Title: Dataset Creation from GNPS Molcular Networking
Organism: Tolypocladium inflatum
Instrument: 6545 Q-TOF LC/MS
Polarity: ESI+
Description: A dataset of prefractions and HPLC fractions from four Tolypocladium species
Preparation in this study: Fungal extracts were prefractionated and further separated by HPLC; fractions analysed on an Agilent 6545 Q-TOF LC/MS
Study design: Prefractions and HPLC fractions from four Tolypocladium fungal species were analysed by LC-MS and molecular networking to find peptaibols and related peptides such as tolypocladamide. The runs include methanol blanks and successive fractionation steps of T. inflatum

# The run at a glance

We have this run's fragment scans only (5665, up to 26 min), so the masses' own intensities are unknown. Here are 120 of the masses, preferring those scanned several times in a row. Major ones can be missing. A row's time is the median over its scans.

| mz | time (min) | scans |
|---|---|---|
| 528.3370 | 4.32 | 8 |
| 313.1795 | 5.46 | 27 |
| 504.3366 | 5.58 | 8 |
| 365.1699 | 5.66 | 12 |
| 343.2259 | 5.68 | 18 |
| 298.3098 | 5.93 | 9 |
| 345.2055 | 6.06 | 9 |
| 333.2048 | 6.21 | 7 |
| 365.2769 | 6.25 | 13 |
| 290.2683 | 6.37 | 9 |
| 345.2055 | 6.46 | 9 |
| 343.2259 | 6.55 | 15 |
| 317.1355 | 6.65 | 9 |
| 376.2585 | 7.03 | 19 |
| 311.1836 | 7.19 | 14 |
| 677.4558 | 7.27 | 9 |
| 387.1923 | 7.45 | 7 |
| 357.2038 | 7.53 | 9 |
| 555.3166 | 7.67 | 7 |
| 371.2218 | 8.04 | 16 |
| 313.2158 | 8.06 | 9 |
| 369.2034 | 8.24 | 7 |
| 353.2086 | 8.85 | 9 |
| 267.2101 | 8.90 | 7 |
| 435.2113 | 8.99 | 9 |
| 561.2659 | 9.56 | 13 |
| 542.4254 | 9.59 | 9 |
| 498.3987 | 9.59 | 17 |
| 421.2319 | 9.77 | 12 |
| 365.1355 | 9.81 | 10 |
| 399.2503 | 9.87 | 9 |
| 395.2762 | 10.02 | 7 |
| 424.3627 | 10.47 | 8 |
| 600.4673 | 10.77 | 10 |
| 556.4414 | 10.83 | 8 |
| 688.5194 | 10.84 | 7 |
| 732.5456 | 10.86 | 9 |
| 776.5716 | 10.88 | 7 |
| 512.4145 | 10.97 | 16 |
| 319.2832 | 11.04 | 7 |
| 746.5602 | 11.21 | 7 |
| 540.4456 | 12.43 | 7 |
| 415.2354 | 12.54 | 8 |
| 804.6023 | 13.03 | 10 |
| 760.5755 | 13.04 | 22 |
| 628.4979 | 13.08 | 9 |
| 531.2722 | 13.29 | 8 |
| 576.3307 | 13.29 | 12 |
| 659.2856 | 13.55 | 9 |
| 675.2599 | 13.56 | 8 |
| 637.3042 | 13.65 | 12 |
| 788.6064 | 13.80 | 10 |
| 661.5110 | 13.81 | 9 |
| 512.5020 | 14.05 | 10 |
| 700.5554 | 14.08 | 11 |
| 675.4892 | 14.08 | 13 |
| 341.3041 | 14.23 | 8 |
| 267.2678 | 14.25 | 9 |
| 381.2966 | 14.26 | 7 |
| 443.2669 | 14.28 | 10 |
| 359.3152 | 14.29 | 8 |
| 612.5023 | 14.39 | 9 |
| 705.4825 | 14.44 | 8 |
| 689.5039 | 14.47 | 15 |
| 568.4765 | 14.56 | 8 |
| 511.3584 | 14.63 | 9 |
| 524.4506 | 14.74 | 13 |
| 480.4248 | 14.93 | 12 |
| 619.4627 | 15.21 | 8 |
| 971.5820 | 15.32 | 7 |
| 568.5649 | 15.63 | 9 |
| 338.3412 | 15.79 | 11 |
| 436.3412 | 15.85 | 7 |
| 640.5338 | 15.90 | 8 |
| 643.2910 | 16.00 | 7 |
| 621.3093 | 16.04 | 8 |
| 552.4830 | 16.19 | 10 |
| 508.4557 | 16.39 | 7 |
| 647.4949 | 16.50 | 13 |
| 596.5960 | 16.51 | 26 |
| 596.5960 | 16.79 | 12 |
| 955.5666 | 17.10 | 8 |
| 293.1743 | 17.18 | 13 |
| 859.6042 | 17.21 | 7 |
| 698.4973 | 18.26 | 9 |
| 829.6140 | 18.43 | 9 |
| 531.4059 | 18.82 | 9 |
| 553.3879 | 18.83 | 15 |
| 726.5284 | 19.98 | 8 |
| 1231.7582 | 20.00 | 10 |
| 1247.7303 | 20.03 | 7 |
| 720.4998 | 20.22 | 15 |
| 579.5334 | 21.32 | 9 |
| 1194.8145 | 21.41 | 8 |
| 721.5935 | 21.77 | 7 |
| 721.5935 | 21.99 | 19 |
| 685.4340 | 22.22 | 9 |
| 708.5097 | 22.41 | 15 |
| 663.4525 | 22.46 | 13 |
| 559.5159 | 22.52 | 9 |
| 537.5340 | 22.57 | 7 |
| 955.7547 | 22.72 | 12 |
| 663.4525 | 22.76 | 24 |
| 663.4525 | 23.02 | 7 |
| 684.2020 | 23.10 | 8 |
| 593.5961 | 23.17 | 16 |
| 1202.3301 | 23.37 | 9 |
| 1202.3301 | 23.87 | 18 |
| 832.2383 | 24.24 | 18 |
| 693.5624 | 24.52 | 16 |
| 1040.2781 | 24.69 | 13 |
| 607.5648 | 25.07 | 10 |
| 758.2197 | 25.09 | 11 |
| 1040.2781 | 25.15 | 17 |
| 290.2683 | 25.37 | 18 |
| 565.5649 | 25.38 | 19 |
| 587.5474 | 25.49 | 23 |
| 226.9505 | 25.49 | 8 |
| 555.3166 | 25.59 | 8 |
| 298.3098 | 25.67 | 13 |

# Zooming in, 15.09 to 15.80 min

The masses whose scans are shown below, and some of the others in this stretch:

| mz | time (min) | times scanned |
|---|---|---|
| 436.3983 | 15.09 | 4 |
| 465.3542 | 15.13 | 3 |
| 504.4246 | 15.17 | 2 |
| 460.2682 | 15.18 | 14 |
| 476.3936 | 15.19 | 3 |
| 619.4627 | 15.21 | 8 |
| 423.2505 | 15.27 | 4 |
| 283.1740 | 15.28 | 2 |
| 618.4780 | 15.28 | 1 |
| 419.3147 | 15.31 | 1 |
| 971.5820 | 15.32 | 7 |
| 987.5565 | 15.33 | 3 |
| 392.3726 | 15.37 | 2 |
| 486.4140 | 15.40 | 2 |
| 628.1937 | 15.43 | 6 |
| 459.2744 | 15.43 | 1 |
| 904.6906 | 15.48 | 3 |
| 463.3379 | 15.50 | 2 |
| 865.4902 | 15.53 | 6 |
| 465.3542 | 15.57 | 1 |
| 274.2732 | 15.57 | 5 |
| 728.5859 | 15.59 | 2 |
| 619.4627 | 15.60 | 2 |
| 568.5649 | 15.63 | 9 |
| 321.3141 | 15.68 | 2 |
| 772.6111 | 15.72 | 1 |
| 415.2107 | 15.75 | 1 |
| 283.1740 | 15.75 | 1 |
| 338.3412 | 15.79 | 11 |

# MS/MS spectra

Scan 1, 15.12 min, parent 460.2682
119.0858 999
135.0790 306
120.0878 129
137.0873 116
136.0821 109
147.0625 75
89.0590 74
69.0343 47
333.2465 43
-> Composition C26H38NO6+; not identified further. This scan alone may not settle the call. (p = 0.90).
Peaks:
m/z 69.0343 C4H5O+
m/z 119.0858 C9H11+

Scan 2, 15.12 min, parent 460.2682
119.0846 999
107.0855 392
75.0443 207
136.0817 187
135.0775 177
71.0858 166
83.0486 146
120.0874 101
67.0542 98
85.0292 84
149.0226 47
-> Composition C26H38NO6+; not identified further. This scan alone may not settle the call. (p = 0.90).
Peaks:
m/z 67.0542 C5H7+
m/z 71.0858 C5H11+
m/z 75.0443 C3H7O2+
m/z 83.0486 C5H7O+
m/z 85.0292 C4H5O2+
m/z 107.0855 C8H11+
m/z 119.0846 C9H11+
m/z 149.0226 C8H5O3+

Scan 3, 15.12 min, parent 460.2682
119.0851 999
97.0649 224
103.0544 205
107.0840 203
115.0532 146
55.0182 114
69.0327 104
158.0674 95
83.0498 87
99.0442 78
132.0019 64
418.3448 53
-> Composition C26H38NO6+; not identified further. This scan alone may not settle the call. (p = 0.90).
Peaks:
m/z 55.0182 C3H3O+
m/z 69.0327 C4H5O+
m/z 83.0498 C5H7O+
m/z 97.0649 C6H9O+
m/z 99.0442 C5H7O2+
m/z 103.0544 C8H7+
m/z 115.0532 C9H7+
m/z 119.0851 C9H11+

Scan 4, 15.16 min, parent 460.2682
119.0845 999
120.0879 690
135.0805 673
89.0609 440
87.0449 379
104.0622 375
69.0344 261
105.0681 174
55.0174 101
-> Composition C26H38NO6+; not identified further. This scan alone may not settle the call. (p = 0.90).
Peaks:
m/z 55.0174 C3H3O+
m/z 69.0344 C4H5O+
m/z 87.0449 C4H7O2+
m/z 104.0622 C8H8+•
m/z 119.0845 C9H11+
m/z 135.0805 C9H11O+

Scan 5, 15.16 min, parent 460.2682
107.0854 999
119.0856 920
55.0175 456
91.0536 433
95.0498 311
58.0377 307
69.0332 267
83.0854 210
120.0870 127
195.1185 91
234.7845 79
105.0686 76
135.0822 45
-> Composition C26H38NO6+; not identified further. This scan alone may not settle the call. (p = 0.90).
Peaks:
m/z 55.0175 C3H3O+
m/z 69.0332 C4H5O+
m/z 83.0854 C6H11+
m/z 91.0536 C7H7+
m/z 95.0498 C6H7O+
m/z 107.0854 C8H11+
m/z 119.0856 C9H11+

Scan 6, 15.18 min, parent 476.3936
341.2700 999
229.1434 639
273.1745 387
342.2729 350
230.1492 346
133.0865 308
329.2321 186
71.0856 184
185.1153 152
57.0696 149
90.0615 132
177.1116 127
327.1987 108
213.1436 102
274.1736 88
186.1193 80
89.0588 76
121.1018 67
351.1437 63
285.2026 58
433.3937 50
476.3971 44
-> Ion C26H54NO6+, likely [M+NH4]+ of C26H50O6; structure open. Some main peaks are unassigned, so the spectrum may be mixed.

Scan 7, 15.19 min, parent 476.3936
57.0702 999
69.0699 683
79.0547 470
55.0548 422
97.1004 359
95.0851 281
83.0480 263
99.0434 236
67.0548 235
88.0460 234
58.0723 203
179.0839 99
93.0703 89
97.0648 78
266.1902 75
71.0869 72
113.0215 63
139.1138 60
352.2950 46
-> [M+NH4]+ of C26H50O6; a weak lead is 2-[2-(2-octanoyloxyethoxy)ethoxy]ethyl dodecanoate, CCCCCCCCCCCC(=O)OCCOCCOCCOC(=O)CCCCCCC or something close to it. (p = 0.52).
Peaks:
m/z 55.0548 C4H7+
m/z 57.0702 C4H9+
m/z 67.0548 C5H7+
m/z 69.0699 C5H9+
m/z 79.0547 C6H7+
m/z 83.0480 C5H7O+
m/z 93.0703 C7H9+
m/z 95.0851 C7H11+
m/z 97.0648 C6H9O+
m/z 97.1004 C7H13+
m/z 99.0434 C5H7O2+

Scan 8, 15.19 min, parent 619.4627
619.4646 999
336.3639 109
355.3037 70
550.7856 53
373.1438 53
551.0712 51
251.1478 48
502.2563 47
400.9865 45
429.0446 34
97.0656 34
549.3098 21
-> Best ion formula, uncertain: C34H64N2NaO6+. This scan alone may not settle the call.

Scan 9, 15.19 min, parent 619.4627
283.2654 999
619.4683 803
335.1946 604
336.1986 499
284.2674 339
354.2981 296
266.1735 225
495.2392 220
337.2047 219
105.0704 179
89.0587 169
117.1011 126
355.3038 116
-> Ion C34H64N2NaO6+, likely [M+Na]+ of C34H64N2O6; structure open.

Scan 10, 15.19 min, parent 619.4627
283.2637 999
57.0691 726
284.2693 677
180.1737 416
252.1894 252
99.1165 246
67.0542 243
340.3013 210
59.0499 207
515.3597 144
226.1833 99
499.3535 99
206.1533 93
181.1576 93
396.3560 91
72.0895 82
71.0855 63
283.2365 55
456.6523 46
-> Ion C34H64N2NaO6+, likely [M+Na]+ of C34H64N2O6; structure open. This scan alone may not settle the call. (p = 0.74).
Peaks:
m/z 57.0691 C4H9+
m/z 59.0499 C3H7O+
m/z 67.0542 C5H7+
m/z 71.0855 C5H11+
m/z 99.1165 C7H15+
m/z 180.1737 C12H22N+
m/z 181.1576 C12H21O+
m/z 206.1533 C13H20NO+
m/z 283.2637 C18H35O2+
m/z 340.3013 C24H38N+

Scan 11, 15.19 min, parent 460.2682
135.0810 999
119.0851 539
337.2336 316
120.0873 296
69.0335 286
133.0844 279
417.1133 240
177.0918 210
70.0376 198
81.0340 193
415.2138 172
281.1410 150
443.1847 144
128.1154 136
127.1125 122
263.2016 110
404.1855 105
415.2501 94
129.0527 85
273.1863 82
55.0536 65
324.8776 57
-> Composition C26H38NO6+; not identified further. This scan alone may not settle the call. (p = 0.90).
Peaks:
m/z 55.0536 C4H7+
m/z 69.0335 C4H5O+
m/z 81.0340 C5H5O+
m/z 119.0851 C9H11+
m/z 127.1125 C8H15O+
m/z 135.0810 C9H11O+
m/z 177.0918 C11H13O2+
m/z 263.2016 C17H27O2+
m/z 281.1410 C18H19NO2+•

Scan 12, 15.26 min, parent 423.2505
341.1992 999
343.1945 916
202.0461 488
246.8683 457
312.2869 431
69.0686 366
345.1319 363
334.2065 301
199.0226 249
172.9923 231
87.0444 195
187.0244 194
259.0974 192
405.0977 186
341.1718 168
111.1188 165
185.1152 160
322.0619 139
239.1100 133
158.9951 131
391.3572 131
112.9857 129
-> By mass alone: 87.0444 C4H7O2+.

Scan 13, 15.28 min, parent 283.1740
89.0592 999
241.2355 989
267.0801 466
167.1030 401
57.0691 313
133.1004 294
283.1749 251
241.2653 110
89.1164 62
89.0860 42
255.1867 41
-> [M+H]+ of C12H26O7; best candidate, uncertain: Hexaethylene glycol, OCCOCCOCCOCCOCCOCCO. Some main peaks are unassigned, so the spectrum may be mixed.

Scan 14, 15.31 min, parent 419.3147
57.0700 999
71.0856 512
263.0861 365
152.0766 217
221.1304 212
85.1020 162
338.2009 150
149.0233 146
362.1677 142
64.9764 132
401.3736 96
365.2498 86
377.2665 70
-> Ion C26H43O4+, likely [M+H]+ of C26H42O4; structure open. (p = 0.92). Likely class: Benzene and substituted derivatives.
Peaks:
m/z 57.0700 C4H9+
m/z 71.0856 C5H11+
m/z 85.1020 C6H13+
m/z 149.0233 C8H5O3+
m/z 377.2665 C23H37O4+ loss of C3H6
Structure candidates for C26H42O4 [M+H]+, most likely first:
Maxacalcitol, C=C1C(=CC=C2CCCC3(C)C2CCC3C(C)OCCC(C)(C)O)CC(O)CC1O: 0.44
Diisononyl phthalate, CC(C)CCCCCCOC(=O)c1ccccc1C(=O)OCCCCCCC(C)C: 0.14
Bis(3,5,5-trimethylhexyl) phthalate, CC(CCOC(=O)c1ccccc1C(=O)OCCC(C)CC(C)(C)C)CC(C)(C)C: 0.07
none of these: 0.35

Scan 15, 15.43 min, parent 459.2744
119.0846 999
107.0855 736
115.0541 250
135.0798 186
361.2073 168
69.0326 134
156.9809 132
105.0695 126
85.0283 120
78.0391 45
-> By mass alone: 119.0846 C9H11+, 115.0541 C9H7+, 107.0855 C8H11+, 105.0695 C8H9+, 85.0283 C4H5O2+.

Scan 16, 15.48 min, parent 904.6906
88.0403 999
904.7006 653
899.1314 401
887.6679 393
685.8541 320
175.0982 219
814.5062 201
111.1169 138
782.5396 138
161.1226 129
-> Precursor loses NH3 to 887.6679. By mass alone: 111.1169 C8H15+.

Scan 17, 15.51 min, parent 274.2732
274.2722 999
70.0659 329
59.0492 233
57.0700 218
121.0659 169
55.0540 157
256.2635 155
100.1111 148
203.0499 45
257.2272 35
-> Ion C16H36NO2+, likely [M+H]+ of C16H35NO2; structure open. (p = 0.87).
Peaks:
m/z 55.0540 C4H7+
m/z 57.0700 C4H9+
m/z 59.0492 C3H7O+
m/z 70.0659 C4H8N+
m/z 100.1111 C6H14N+
m/z 256.2635 C16H34NO+ loss of H2O
m/z 274.2722 C16H36NO2+ precursor
Structure candidates, most likely first:
Lauryldiethanolamine, CCCCCCCCCCCCN(CCO)CCO as [M+H]+: 0.47
Ethyl myristate, CCCCCCCCCCCCCC(=O)OCC as [M+NH4]+: 0.08
none of these: 0.45

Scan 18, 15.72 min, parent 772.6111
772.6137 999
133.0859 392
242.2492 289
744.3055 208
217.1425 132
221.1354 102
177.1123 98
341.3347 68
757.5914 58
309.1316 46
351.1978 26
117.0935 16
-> Best ion formula, uncertain: C40H86NO12+.

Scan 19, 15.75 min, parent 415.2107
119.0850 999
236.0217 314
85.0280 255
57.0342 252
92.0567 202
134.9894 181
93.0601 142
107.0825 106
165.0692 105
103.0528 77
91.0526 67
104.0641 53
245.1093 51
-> Best ion formula, uncertain: C24H31O6+. (p = 0.83).
Peaks:
m/z 57.0342 C3H5O+
m/z 85.0280 C4H5O2+
m/z 119.0850 C9H11+
m/z 165.0692 C13H9+
Structure candidates, most likely first:
Dimethyldibenzylidene sorbitol, Cc1ccc(C2OC3COC(c4ccc(C)c(C)c4)OC3C(C(O)CO)O2)cc1C as [M+H]+: 0.17
CCc1ccc(C2OC3COC(c4ccc(CC)cc4)OC3C(C(O)CO)O2)cc1 as [M+H]+: 0.09
Schizandrin, COc1cc2c(c(OC)c1OC)-c1c(cc(OC)c(OC)c1OC)CC(C)(O)C(C)C2 as [M+H-H2O]+: 0.07
none of these: 0.67

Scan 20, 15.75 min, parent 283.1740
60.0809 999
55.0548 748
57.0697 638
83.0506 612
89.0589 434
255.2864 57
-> By mass alone: 89.0589 C4H9O2+, 60.0809 C3H10N+, 57.0697 C4H9+, 55.0548 C4H7+.

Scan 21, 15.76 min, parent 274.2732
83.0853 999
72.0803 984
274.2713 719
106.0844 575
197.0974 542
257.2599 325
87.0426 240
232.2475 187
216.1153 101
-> By mass alone: 72.0803 C4H10N+.

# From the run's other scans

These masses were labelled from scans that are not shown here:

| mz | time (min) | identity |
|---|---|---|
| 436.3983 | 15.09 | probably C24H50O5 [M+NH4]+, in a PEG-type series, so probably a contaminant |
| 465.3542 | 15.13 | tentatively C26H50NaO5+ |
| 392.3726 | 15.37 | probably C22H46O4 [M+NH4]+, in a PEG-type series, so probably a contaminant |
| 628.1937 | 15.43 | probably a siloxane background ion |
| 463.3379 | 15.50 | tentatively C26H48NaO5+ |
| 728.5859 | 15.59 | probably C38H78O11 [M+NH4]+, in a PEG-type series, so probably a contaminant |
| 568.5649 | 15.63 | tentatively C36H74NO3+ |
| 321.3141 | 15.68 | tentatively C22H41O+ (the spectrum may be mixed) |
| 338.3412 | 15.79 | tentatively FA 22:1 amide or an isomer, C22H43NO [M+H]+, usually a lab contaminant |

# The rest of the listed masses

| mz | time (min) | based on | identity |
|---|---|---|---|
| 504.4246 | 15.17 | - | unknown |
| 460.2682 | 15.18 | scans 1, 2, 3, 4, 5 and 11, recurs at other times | probably C26H38NO6+ (perhaps background, or a peak's tail) |
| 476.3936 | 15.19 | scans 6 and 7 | tentatively 2-[2-(2-octanoyloxyethoxy)ethoxy]ethyl dodecanoate or an isomer, C26H50O6 [M+NH4]+, usually a lab contaminant |
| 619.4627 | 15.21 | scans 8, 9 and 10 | probably C34H64N2O6 [M+Na]+ |
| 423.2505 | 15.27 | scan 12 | unknown |
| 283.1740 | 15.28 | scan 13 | tentatively Hexaethylene glycol, C12H26O7 [M+H]+ (the spectrum may be mixed), usually a lab contaminant |
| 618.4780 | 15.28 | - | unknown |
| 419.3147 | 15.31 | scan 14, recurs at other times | probably C26H42O4 [M+H]+ (perhaps background, or a peak's tail) |
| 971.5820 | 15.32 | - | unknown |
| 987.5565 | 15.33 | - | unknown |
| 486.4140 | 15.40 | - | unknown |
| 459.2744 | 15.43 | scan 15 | unknown |
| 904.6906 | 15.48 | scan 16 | unknown |
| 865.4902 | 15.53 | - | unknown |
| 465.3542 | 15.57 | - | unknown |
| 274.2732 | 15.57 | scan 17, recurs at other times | probably C16H35NO2 [M+H]+ (perhaps background, or a peak's tail) |
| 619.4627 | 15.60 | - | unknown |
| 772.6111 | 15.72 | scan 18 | tentatively C40H86NO12+, in a PEG-type series, so probably a contaminant |
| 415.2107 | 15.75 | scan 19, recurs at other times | tentatively C24H31O6+ (perhaps background, or a peak's tail) |
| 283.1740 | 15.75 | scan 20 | unknown |